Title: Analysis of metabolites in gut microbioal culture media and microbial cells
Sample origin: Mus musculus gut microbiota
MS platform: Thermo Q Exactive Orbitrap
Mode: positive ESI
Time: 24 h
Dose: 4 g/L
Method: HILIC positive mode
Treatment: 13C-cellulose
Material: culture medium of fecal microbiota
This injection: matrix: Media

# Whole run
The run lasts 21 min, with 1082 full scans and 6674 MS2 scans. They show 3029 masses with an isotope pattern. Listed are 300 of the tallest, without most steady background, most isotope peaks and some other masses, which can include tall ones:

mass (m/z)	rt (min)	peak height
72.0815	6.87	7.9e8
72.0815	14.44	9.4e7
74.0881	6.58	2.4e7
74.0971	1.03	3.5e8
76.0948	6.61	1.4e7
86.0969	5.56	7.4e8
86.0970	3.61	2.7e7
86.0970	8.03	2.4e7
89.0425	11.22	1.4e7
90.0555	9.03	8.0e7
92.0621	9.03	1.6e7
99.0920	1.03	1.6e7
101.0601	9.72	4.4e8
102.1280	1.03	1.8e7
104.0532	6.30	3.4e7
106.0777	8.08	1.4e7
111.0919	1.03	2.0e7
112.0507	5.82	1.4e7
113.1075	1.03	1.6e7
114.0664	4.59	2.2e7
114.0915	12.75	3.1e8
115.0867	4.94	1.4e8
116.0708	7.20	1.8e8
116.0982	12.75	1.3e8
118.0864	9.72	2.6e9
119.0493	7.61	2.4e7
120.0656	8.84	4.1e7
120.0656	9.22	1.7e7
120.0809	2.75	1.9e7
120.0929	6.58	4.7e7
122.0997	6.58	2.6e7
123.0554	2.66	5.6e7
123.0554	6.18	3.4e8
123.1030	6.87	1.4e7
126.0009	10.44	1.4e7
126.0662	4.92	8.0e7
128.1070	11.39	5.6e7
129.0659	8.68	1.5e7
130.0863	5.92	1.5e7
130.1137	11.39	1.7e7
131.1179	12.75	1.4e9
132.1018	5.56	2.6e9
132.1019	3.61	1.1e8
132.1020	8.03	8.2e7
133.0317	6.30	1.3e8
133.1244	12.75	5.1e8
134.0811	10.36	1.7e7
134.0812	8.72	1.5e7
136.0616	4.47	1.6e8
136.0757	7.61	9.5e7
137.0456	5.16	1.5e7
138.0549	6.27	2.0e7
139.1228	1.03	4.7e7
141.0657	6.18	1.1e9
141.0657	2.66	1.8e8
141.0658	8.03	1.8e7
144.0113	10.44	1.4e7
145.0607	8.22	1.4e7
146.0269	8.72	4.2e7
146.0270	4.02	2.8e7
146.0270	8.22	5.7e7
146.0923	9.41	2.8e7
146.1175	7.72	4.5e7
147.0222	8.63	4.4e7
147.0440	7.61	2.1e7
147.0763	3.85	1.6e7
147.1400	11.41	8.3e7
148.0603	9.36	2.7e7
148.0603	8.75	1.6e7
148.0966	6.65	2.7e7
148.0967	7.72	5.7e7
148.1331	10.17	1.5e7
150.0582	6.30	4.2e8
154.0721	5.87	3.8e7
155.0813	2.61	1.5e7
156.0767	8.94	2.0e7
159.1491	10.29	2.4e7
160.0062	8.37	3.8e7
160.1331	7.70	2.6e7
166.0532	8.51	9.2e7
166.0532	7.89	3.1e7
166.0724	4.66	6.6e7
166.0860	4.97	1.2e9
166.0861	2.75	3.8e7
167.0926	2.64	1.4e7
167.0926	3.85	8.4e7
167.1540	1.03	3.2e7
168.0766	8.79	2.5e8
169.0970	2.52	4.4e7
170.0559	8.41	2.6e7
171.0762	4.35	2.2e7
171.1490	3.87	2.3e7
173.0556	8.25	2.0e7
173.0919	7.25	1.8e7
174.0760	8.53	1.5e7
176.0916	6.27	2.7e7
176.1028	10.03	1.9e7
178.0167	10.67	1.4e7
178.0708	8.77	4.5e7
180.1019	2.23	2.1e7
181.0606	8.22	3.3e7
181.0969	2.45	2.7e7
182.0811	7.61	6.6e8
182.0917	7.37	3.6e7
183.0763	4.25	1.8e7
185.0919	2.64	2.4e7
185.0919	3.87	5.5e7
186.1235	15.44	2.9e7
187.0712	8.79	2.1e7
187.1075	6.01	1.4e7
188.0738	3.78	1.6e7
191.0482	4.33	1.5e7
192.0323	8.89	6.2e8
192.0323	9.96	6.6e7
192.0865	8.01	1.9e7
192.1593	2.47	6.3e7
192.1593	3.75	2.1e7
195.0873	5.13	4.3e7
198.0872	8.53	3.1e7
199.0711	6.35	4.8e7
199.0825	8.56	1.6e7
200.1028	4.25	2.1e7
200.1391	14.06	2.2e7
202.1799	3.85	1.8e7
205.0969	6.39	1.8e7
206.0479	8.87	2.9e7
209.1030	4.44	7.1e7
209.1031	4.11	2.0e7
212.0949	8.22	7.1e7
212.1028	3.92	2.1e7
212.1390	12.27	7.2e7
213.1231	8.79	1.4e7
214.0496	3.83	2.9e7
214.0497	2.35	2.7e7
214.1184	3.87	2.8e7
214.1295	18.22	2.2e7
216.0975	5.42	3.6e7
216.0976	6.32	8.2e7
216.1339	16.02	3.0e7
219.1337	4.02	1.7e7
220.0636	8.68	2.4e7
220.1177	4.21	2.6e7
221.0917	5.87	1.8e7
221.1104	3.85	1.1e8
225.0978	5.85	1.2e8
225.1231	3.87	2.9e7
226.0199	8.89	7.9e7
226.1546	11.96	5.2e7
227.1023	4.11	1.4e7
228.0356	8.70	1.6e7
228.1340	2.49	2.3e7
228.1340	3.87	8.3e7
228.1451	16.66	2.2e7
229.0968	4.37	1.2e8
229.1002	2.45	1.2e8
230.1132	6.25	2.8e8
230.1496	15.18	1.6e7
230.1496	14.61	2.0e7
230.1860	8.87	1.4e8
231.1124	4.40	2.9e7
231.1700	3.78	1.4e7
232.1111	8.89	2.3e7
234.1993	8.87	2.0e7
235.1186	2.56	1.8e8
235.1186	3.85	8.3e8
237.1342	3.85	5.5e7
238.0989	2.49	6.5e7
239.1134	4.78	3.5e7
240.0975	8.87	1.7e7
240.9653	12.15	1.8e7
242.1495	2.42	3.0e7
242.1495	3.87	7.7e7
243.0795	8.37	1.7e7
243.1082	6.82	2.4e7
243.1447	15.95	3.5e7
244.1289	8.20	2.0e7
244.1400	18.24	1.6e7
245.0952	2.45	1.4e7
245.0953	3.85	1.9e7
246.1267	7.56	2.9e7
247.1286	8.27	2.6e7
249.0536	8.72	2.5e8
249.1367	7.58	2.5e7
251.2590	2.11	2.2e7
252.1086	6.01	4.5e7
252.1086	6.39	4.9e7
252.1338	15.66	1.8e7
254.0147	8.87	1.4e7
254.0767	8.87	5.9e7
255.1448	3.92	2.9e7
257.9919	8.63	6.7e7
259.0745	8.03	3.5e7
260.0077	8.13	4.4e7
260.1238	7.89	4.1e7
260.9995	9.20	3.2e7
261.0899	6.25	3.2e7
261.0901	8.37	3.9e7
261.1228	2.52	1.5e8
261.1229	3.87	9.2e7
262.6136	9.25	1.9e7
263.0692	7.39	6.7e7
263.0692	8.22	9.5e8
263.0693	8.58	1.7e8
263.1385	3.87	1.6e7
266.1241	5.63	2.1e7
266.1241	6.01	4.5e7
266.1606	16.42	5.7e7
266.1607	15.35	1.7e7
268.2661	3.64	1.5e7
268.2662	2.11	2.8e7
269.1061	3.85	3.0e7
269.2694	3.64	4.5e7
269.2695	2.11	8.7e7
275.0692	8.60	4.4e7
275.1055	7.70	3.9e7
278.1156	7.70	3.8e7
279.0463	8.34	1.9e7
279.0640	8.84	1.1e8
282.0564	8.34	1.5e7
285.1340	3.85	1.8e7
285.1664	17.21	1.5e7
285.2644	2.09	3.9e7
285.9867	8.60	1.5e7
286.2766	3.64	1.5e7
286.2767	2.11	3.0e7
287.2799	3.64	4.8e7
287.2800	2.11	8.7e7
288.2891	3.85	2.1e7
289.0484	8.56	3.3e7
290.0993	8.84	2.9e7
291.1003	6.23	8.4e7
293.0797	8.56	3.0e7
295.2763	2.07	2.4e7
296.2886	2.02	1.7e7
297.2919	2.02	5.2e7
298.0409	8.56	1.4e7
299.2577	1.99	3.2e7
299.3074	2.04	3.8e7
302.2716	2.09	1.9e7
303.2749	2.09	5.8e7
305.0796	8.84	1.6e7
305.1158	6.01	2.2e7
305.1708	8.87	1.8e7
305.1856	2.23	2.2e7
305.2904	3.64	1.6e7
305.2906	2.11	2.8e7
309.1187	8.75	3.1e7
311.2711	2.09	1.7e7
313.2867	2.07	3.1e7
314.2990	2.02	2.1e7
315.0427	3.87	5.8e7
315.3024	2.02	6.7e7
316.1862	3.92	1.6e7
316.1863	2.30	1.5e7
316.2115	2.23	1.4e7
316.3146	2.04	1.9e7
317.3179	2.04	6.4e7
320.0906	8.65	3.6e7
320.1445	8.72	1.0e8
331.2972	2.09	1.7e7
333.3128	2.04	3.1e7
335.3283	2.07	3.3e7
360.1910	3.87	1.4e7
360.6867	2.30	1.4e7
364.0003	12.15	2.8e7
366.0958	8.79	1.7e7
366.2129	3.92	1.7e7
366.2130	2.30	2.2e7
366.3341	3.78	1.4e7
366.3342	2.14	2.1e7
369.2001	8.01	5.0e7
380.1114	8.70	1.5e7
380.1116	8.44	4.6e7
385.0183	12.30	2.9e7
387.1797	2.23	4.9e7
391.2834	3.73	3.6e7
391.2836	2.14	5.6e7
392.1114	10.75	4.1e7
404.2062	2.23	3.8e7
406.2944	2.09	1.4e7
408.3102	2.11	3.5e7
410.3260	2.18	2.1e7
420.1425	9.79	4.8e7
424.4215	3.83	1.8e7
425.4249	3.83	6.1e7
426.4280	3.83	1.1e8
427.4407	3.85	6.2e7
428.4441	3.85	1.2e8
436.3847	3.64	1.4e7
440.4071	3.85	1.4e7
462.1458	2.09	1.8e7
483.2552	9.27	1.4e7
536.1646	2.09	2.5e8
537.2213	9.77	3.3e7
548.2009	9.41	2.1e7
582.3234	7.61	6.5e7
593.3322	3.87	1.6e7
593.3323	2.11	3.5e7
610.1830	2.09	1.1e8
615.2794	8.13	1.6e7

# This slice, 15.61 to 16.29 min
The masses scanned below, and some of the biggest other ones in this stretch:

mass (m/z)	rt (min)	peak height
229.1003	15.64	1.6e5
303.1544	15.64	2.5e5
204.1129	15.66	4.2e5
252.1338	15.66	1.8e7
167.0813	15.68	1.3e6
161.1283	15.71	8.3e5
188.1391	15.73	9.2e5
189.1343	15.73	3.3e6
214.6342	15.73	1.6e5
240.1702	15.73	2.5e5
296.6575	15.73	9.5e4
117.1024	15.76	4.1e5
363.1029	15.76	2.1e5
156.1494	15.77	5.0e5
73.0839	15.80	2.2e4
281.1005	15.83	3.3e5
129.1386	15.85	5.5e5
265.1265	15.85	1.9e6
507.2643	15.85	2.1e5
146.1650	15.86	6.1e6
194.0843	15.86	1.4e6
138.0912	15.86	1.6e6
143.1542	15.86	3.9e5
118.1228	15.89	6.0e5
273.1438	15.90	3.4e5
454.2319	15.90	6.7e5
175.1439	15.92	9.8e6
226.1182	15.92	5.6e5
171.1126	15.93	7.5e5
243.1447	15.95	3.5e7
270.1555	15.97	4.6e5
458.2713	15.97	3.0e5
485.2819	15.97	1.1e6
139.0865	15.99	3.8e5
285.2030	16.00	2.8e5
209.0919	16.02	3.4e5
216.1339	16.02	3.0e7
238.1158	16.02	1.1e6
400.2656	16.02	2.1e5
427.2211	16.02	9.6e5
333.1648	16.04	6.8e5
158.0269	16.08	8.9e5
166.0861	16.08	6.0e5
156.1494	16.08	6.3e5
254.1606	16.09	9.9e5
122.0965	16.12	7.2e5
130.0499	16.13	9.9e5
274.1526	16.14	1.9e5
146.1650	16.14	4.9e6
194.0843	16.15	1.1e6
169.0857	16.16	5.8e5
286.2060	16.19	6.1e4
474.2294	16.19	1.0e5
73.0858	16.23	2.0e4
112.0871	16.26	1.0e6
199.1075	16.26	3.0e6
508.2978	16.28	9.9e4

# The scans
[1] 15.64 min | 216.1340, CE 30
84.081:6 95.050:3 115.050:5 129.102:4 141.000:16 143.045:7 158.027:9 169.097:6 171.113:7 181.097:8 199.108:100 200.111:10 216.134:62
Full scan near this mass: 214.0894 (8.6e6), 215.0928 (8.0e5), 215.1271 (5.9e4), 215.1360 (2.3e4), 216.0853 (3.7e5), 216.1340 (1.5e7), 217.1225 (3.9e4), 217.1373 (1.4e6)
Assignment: Ion formula C9H18N3O3+; adduct and structure open.
Fragment ions:
216.134 precursor
199.108 C9H15N2O3+ (loss of NH3)
181.097 C9H13N2O2+ (loss of H2O + NH3)
171.113 C8H15N2O2+ (loss of CH3NO)
169.097 C8H13N2O2+ (loss of CH5NO)
143.045 C5H7N2O3+ (loss of C4H11N)
129.102 C6H13N2O+ (loss of C3H5NO2)
115.050 C4H7N2O2+
84.081 C5H10N+

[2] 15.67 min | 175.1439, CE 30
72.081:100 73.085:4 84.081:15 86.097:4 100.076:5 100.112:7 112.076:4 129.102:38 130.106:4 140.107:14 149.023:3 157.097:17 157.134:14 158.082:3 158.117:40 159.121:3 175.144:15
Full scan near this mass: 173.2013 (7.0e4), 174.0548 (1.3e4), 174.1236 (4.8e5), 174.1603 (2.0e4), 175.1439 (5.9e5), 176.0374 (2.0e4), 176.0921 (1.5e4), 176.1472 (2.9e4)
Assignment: Ion C8H19N2O2+, likely [M+H]+ of C8H18N2O2; structure open.
Fragment ions:
175.144 precursor
158.117 C8H16NO2+ (loss of NH3)
157.134 C8H17N2O+ (loss of H2O)
140.107 C8H14NO+ (loss of H2O + NH3)
129.102 C6H13N2O+ (loss of C2H6O)
112.076 C6H10NO+
100.112 C6H14N+ (loss of C2H5NO2)
100.076 C5H10NO+ (loss of C3H9NO)
84.081 C5H10N+ (loss of C3H9NO2)
72.081 C4H10N+
Possible structures for C8H18N2O2 [M+H]+ (probability):
10% 4-(4-aminobutylamino)butanoic acid, NCCCCNCCCC(=O)O (in silico)
3% CC(O)CC(=O)NCCCCN (in silico)
87% none of these

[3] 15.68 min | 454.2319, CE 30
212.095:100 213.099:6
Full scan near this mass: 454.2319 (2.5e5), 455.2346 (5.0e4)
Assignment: Best formula C18H36N3O8P as [M+H]+; not identified further.

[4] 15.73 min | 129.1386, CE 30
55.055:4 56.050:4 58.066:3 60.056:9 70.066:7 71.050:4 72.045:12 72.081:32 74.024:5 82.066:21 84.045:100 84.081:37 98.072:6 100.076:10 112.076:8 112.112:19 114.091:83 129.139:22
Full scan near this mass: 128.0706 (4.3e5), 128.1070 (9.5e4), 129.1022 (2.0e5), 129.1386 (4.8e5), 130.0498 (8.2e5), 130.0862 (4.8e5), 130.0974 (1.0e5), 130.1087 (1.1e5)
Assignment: Ion C7H17N2+, likely [M+H]+ of C7H16N2; structure open. Some main peaks are unassigned, so the spectrum may be mixed.

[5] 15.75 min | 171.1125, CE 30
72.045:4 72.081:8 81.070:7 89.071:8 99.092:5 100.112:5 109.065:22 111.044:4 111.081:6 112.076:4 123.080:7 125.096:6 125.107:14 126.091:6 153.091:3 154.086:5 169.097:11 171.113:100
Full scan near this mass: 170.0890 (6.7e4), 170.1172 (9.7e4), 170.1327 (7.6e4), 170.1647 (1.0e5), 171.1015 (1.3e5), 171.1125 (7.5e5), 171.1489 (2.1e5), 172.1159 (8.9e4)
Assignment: Ion formula C8H15N2O2+; adduct and structure open.
Fragment ions:
171.113 precursor
154.086 C8H12NO2+ (loss of NH3)
126.091 C7H12NO+ (loss of CH3NO)
125.107 C7H13N2+ (loss of CH2O2)
112.076 C6H10NO+ (loss of C2H5NO)
111.081 C7H11O+ (loss of CH4N2O)
111.044 C6H7O2+ (loss of C2H8N2)
109.065 C7H9O+ (loss of CH6N2O)
100.112 C6H14N+ (loss of C2HNO2)
99.092 C5H11N2+ (loss of C3H4O2)
89.071 C3H9N2O+ (loss of C5H6O)
81.070 C6H9+ (loss of C2H6N2O2)
72.081 C4H10N+ (loss of C4H5NO2)
72.045 C3H6NO+ (loss of C5H9NO)

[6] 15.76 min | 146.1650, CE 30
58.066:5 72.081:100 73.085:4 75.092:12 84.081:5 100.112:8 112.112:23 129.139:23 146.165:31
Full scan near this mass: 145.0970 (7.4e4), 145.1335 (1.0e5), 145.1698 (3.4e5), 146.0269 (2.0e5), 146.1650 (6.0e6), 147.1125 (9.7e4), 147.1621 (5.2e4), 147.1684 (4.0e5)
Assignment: Neutral formula C7H19N3 ([M+H]+); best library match spermidine, SMILES NCCCCNCCCN. No standard was run, so an isomer is possible.
Fragment ions:
146.165 precursor
129.139 C7H17N2+ (loss of NH3)
75.092 C3H11N2+ (loss of C4H9N)
72.081 C4H10N+ (piece *CCCCN)
58.066 C3H8N+ (loss of C4H12N2)

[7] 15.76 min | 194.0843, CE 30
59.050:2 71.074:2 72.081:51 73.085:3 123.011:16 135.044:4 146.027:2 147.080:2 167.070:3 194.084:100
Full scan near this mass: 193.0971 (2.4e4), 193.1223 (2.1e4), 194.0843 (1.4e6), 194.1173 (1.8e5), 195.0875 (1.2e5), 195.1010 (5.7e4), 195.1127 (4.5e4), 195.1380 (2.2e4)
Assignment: Tentative composition C7H16NO3S+.
Fragment ions:
194.084 precursor
123.011 C3H7O3S+ (loss of C4H9N)
72.081 C4H10N+

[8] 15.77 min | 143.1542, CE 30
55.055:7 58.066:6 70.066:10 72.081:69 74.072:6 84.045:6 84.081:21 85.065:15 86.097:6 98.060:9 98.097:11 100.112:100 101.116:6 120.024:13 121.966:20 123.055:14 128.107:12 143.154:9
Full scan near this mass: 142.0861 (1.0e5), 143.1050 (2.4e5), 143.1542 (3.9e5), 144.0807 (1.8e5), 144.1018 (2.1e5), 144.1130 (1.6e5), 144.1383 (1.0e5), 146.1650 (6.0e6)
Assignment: Ion formula C8H19N2+; adduct and structure open.
Fragment ions:
143.154 precursor
100.112 C6H14N+ (loss of C2H5N)
98.097 C6H12N+ (loss of C2H7N)
86.097 C5H12N+ (loss of C3H7N)
84.081 C5H10N+ (loss of C3H9N)
72.081 C4H10N+ (loss of C4H9N)
70.066 C4H8N+ (loss of C4H11N)
58.066 C3H8N+ (loss of C5H11N)
55.055 C4H7+ (loss of C4H12N2)

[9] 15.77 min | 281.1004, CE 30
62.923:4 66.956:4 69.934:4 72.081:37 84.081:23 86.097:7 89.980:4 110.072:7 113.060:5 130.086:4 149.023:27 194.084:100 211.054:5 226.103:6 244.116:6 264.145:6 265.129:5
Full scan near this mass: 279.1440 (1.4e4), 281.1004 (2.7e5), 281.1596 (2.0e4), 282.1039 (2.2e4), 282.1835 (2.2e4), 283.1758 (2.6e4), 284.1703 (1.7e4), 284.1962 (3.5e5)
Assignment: Tentative composition C10H18KN4O3+. This ion alone may not settle the call. Some main peaks are unassigned, so the spectrum may be mixed.

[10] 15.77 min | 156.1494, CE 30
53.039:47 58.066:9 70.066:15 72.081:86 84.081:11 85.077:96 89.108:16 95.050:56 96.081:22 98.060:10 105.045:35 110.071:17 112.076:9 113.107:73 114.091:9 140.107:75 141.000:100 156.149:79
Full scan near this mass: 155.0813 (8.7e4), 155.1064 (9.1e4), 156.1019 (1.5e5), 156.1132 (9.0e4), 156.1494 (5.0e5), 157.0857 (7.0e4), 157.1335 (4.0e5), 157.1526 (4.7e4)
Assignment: Tentative composition C8H18N3+.
Fragment ions:
156.149 precursor
113.107 C6H13N2+ (loss of C2H5N)
96.081 C6H10N+ (loss of C2H8N2)
89.108 C4H13N2+ (loss of C4H5N)
85.077 C4H9N2+ (loss of C4H9N)
84.081 C5H10N+ (loss of C3H8N2)
72.081 C4H10N+ (loss of C4H8N2)
70.066 C4H8N+ (loss of C4H10N2)
58.066 C3H8N+ (loss of C5H10N2)
53.039 C4H5+

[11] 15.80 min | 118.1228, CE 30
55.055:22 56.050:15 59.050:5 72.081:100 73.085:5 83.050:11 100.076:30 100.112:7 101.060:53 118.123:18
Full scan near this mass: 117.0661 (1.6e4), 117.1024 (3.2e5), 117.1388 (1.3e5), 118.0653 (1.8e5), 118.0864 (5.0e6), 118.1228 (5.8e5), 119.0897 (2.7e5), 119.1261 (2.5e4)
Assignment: Ion C6H16NO+, likely [M+H]+ of C6H15NO; structure open.
Fragment ions:
118.123 precursor
100.112 C6H14N+ (loss of H2O)
72.081 C4H10N+ (loss of C2H6O)
59.050 C3H7O+ (loss of C3H9N)
56.050 C3H6N+
55.055 C4H7+
Possible structures for C6H15NO [M+H]+ (probability):
30% N,N-Diethylethanolamine, CCN(CC)CCO
70% none of these

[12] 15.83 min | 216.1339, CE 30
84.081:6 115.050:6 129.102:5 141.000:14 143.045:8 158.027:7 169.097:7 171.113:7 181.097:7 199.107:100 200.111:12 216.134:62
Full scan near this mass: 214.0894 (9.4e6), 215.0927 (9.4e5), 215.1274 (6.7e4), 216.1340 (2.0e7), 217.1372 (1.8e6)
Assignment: Ion formula C9H18N3O3+; adduct and structure open. Class: Carboxylic acids and derivatives.
Fragment ions:
216.134 precursor
199.107 C9H15N2O3+ (loss of NH3)
181.097 C9H13N2O2+ (loss of H2O + NH3)
171.113 C8H15N2O2+ (loss of CH3NO)
169.097 C8H13N2O2+ (loss of CH5NO)
143.045 C5H7N2O3+ (loss of C4H11N)
129.102 C6H13N2O+ (loss of C3H5NO2)
115.050 C4H7N2O2+
84.081 C5H10N+

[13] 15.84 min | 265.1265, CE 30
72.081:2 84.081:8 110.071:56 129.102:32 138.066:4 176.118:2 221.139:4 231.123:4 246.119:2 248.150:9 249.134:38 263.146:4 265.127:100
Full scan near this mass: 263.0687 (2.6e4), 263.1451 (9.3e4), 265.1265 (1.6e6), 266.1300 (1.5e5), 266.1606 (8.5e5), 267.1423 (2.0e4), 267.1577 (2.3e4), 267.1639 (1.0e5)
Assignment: Appears at about the same time as scan 9, and together they fit one molecule, C10H18N4O3, as [M+K]+ there and [M+Na]+ here. That would make the ion C10H18N4NaO3+.
Fragment ions:
265.127 precursor
138.066 C6H8N3O+
129.102 C6H13N2O+
110.071 C5H8N3+
84.081 C5H10N+
72.081 C4H10N+

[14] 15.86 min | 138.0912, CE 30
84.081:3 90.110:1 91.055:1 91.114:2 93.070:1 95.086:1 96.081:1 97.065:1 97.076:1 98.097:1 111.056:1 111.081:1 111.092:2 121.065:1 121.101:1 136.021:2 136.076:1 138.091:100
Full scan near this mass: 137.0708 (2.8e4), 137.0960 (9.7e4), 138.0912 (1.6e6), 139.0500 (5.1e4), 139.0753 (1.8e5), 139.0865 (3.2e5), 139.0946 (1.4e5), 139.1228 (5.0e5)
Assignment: Ion formula C8H12NO+; adduct and structure open.
Fragment ions:
138.091 precursor
121.065 C8H9O+ (loss of NH3)
111.081 C7H11O+ (loss of HCN)
97.065 C6H9O+ (loss of C2H3N)
96.081 C6H10N+ (loss of C2H2O)
95.086 C7H11+ (loss of HNCO)
93.070 C7H9+ (loss of CH3NO)
91.055 C7H7+ (loss of CH5NO)
84.081 C5H10N+ (loss of C3H2O)

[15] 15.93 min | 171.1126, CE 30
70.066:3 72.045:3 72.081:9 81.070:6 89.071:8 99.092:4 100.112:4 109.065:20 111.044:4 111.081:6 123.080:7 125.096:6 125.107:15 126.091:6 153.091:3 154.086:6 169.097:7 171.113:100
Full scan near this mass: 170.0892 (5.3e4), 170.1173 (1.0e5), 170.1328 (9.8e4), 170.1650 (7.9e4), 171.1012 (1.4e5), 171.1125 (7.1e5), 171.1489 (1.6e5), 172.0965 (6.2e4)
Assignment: Ion formula C8H15N2O2+; adduct and structure open.
Fragment ions:
171.113 precursor
154.086 C8H12NO2+ (loss of NH3)
126.091 C7H12NO+ (loss of CH3NO)
125.107 C7H13N2+ (loss of CH2O2)
111.081 C7H11O+ (loss of CH4N2O)
111.044 C6H7O2+ (loss of C2H8N2)
109.065 C7H9O+ (loss of CH6N2O)
100.112 C6H14N+ (loss of C2HNO2)
99.092 C5H11N2+ (loss of C3H4O2)
89.071 C3H9N2O+ (loss of C5H6O)
81.070 C6H9+ (loss of C2H6N2O2)
72.081 C4H10N+ (loss of C4H5NO2)
72.045 C3H6NO+ (loss of C5H9NO)
70.066 C4H8N+

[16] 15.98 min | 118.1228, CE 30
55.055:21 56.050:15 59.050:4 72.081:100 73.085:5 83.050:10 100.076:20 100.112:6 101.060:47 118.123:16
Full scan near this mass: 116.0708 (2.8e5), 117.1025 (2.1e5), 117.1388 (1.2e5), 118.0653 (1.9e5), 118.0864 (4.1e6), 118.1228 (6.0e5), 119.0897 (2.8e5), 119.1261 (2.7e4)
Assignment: Ion C6H16NO+, likely [M+H]+ of C6H15NO; structure open. Class: Organonitrogen compounds.
Fragment ions:
118.123 precursor
100.112 C6H14N+ (loss of H2O)
72.081 C4H10N+ (loss of C2H6O)
56.050 C3H6N+
55.055 C4H7+
Possible structures for C6H15NO [M+H]+ (probability):
30% N,N-Diethylethanolamine, CCN(CC)CCO
70% none of these

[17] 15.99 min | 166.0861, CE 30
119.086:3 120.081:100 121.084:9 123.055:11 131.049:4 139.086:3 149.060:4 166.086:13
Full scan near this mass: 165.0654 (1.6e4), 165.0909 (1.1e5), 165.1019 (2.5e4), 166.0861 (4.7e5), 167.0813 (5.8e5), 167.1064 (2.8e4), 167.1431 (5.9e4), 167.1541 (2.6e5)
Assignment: Tentative: Phenylalanine (C9H11NO2, [M+H]+), NC(Cc1ccccc1)C(=O)O, or a close isomer.
Fragment ions:
166.086 precursor
149.060 C9H9O2+ (loss of NH3)
131.049 C9H7O+ (loss of H2O + NH3)
120.081 C8H10N+ (loss of CH2O2)

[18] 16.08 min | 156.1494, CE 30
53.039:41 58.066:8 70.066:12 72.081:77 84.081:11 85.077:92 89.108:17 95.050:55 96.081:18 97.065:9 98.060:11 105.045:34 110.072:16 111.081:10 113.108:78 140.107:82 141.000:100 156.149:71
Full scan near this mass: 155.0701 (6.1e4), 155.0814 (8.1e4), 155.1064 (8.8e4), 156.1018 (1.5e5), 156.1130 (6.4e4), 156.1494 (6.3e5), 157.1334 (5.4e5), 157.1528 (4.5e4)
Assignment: Tentative composition C8H18N3+.
Fragment ions:
156.149 precursor
113.108 C6H13N2+ (loss of C2H5N)
96.081 C6H10N+ (loss of C2H8N2)
89.108 C4H13N2+ (loss of C4H5N)
85.077 C4H9N2+ (loss of C4H9N)
84.081 C5H10N+ (loss of C3H8N2)
72.081 C4H10N+ (loss of C4H8N2)
70.066 C4H8N+ (loss of C4H10N2)
58.066 C3H8N+ (loss of C5H10N2)
53.039 C4H5+

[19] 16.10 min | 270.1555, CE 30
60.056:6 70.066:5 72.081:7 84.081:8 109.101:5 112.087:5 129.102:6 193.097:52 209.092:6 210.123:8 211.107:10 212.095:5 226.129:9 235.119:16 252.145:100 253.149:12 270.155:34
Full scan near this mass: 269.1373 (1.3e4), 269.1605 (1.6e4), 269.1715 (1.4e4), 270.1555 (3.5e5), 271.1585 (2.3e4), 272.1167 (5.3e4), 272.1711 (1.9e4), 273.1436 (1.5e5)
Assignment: Tentative composition C11H20N5O3+.
Fragment ions:
270.155 precursor
252.145 C11H18N5O2+ (loss of H2O)
235.119 C11H15N4O2+ (loss of H2O + NH3)
226.129 C9H16N5O2+ (loss of C2H4O)
211.107 C10H15N2O3+ (loss of CH5N3)
210.123 C10H16N3O2+ (loss of CH4N2O)
209.092 C10H13N2O3+ (loss of CH7N3)
193.097 C10H13N2O2+ (loss of CH7N3O)
129.102 C6H13N2O+
112.087 C5H10N3+
109.101 C8H13+
84.081 C5H10N+
72.081 C4H10N+
70.066 C4H8N+
Possible structures for C11H19N5O3 [M+H]+ (probability):
12% N=C(N)NCCCC1NC(=O)C2(O)CCCN2C1=O (in silico)
88% none of these

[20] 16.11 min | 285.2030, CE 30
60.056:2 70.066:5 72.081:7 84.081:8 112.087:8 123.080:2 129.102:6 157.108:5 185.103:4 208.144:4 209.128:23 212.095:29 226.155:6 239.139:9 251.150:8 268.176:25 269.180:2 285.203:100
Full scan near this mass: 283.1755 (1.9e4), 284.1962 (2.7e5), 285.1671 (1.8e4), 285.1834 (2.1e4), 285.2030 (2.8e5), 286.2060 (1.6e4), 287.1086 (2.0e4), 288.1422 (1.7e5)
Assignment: Tentative composition C12H25N6O2+. The call may need more than this one scan.
Fragment ions:
285.203 precursor
268.176 C12H22N5O2+ (loss of NH3)
239.139 C10H17N5O2+•
226.155 C11H20N3O2+ (loss of CH5N3)
208.144 C11H18N3O+ (loss of CH7N3O)
185.103 C7H13N4O2+
157.108 C6H13N4O+
129.102 C6H13N2O+
123.080 C8H11O+
112.087 C5H10N3+
84.081 C5H10N+
72.081 C4H10N+
70.066 C4H8N+
Possible structures for C12H24N6O2 [M+H]+ (probability):
16% N=C(N)NCCCCNC(=O)C1CCCN1C(=O)CN (in silico)
84% none of these

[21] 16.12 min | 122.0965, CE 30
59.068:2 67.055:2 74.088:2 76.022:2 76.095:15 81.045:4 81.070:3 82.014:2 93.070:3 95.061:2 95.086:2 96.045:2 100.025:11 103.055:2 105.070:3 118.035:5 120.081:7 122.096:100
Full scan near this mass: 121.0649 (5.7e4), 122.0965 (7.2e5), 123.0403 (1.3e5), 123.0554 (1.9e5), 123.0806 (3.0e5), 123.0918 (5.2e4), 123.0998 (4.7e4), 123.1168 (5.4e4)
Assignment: Tentative composition C8H12N+. This ion alone may not settle the call.

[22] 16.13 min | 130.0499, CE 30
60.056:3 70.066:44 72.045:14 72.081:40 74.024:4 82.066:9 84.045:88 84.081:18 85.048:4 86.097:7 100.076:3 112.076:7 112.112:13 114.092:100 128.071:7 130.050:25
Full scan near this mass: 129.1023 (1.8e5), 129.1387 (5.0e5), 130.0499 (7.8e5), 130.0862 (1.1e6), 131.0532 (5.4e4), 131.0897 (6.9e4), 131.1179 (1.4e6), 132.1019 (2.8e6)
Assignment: Tentative composition C5H8NO3+. The spectrum may be mixed.

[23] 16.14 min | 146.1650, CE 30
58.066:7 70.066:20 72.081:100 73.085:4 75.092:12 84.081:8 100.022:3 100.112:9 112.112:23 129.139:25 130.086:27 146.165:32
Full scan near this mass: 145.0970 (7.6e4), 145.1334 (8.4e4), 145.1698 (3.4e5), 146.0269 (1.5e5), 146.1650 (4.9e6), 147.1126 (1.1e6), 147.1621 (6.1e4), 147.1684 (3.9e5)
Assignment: [M+H]+ of C7H19N3; probably spermidine, NCCCCNCCCN or a near isomer.
Fragment ions:
146.165 precursor
129.139 C7H17N2+ (loss of NH3)
100.112 C6H14N+ (loss of CH6N2)
75.092 C3H11N2+ (loss of C4H9N)
72.081 C4H10N+ (loss of C3H10N2)
70.066 C4H8N+
58.066 C3H8N+ (loss of C4H12N2)
Possible structures for C7H19N3 [M+H]+ (probability):
46% spermidine, NCCCCNCCCN
54% none of these

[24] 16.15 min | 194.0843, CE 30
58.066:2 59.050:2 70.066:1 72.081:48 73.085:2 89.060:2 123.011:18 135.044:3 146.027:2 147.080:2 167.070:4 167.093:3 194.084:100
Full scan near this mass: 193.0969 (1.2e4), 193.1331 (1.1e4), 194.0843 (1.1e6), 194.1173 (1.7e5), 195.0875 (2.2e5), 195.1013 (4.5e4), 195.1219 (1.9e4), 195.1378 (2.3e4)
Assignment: Tentative composition C7H16NO3S+.
Fragment ions:
194.084 precursor
123.011 C3H7O3S+ (loss of C4H9N)
72.081 C4H10N+
58.066 C3H8N+

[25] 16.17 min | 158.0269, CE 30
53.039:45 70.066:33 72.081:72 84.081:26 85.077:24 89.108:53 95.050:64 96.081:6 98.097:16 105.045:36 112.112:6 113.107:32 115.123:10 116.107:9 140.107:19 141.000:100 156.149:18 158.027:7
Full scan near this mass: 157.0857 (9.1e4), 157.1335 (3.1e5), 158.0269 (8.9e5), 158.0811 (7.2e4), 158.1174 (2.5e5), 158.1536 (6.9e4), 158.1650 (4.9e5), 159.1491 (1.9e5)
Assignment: Tentatively Benzenesulfonamide, NS(=O)(=O)c1ccccc1 (C6H7NO2S, [M+H]+). The spectrum may be mixed.

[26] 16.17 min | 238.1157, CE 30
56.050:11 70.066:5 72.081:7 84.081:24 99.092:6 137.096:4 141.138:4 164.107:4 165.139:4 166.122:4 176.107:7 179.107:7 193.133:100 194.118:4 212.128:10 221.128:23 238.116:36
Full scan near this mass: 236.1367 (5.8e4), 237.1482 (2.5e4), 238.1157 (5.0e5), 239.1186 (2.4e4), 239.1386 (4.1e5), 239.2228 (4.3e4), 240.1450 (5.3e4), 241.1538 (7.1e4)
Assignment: Ion formula C9H17N3NaO3+; adduct and structure open. This ion alone may not settle the call. Some main peaks are unassigned, so the spectrum may be mixed.

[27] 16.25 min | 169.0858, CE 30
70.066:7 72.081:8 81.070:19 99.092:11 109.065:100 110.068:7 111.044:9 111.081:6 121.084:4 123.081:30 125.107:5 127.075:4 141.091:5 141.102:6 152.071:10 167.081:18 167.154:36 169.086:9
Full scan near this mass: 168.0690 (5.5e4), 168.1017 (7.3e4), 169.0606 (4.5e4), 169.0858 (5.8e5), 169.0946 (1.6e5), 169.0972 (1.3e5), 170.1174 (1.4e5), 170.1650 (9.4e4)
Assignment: Ion C9H13O3+, likely [M+H]+ of C9H12O3; structure open.
Fragment ions:
169.086 precursor
141.091 C8H13O2+ (loss of CO)
127.075 C7H11O2+ (loss of C2H2O)
123.081 C8H11O+ (loss of CH2O2)
111.081 C7H11O+ (loss of C2H2O2)
111.044 C6H7O2+ (loss of C3H6O)
109.065 C7H9O+ (loss of C2H4O2)
81.070 C6H9+ (loss of C3H4O3)

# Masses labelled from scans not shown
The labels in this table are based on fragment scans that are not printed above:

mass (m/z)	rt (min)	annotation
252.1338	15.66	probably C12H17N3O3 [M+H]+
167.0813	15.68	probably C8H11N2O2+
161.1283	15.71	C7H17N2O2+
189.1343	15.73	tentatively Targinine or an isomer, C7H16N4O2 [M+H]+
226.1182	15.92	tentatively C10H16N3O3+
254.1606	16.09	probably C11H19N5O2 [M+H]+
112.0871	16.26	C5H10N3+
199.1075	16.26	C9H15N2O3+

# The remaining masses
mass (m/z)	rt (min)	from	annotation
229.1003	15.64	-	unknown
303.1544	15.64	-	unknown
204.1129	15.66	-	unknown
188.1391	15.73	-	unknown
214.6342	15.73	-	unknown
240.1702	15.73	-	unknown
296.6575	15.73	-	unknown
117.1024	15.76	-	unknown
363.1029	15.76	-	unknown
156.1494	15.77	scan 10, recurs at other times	tentatively C8H18N3+ (perhaps background, or a peak's tail)
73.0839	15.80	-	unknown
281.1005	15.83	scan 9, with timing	probably [M+K]+ of the molecule that gives 265.1265 (C10H18N4O3)
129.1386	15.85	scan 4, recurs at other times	probably C7H16N2 [M+H]+ (the spectrum may be mixed) (perhaps background, or a peak's tail)
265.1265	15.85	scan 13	probably C10H18N4NaO3+, which with 243.1447, 281.1005 and 507.2643 fits [M+Na]+ of C10H18N4O3
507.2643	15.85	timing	probably [2M+Na]+ of the molecule that gives 265.1265 (C10H18N4O3)
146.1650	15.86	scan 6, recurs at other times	putatively spermidine, C7H19N3 [M+H]+ (perhaps background, or a peak's tail)
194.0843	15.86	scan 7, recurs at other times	tentatively C7H16NO3S+ (perhaps background, or a peak's tail)
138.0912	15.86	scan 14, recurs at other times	C8H12NO+ (perhaps background, or a peak's tail)
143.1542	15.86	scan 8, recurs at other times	C8H19N2+ (perhaps background, or a peak's tail)
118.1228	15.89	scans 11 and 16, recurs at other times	probably C6H15NO [M+H]+ (perhaps background, or a peak's tail)
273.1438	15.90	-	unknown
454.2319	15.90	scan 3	probably C18H36N3O8P [M+H]+
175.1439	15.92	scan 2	probably C8H18N2O2 [M+H]+
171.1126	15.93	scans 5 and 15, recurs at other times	C8H15N2O2+ (perhaps background, or a peak's tail)
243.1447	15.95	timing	probably [M+H]+ of the molecule that gives 265.1265 (C10H18N4O3)
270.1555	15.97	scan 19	tentatively C11H20N5O3+
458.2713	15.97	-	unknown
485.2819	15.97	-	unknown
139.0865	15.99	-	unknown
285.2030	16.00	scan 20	tentatively C12H25N6O2+
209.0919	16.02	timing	probably [M+H-NH3]+ of the molecule that gives 226.1182 (tentatively C10H15N3O3)
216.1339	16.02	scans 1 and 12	C9H18N3O3+
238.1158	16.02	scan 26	probably C9H17N3NaO3+ (the spectrum may be mixed)
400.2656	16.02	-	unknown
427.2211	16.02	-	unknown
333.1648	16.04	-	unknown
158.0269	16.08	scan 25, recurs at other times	tentatively Benzenesulfonamide, C6H7NO2S [M+H]+ (the spectrum may be mixed) (perhaps background, or a peak's tail)
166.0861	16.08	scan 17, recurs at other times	tentatively Phenylalanine or an isomer, C9H11NO2 [M+H]+ (perhaps background, or a peak's tail)
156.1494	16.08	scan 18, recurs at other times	tentatively C8H18N3+ (perhaps background, or a peak's tail)
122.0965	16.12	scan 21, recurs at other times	tentatively C8H12N+ (perhaps background, or a peak's tail)
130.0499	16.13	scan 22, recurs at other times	tentatively C5H8NO3+ (the spectrum may be mixed) (perhaps background, or a peak's tail)
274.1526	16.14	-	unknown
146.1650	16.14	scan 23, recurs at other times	likely spermidine or an isomer, C7H19N3 [M+H]+ (perhaps background, or a peak's tail)
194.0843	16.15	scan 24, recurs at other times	tentatively C7H16NO3S+ (perhaps background, or a peak's tail)
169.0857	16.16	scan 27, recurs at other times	probably C9H12O3 [M+H]+ (perhaps background, or a peak's tail)
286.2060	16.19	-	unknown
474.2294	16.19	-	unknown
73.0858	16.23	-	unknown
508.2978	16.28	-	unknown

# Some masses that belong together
- At 15.85 min, 4 masses probably come from one molecule, C10H18N4O3: 265.1265 [M+Na]+, 243.1447 [M+H]+, 281.1005 [M+K]+ and 507.2643 [2M+Na]+.
- At 15.92 min, 2 masses probably come from one molecule, C10H15N3O3: 226.1182 [M+H]+ and 209.0919 [M+H-NH3]+.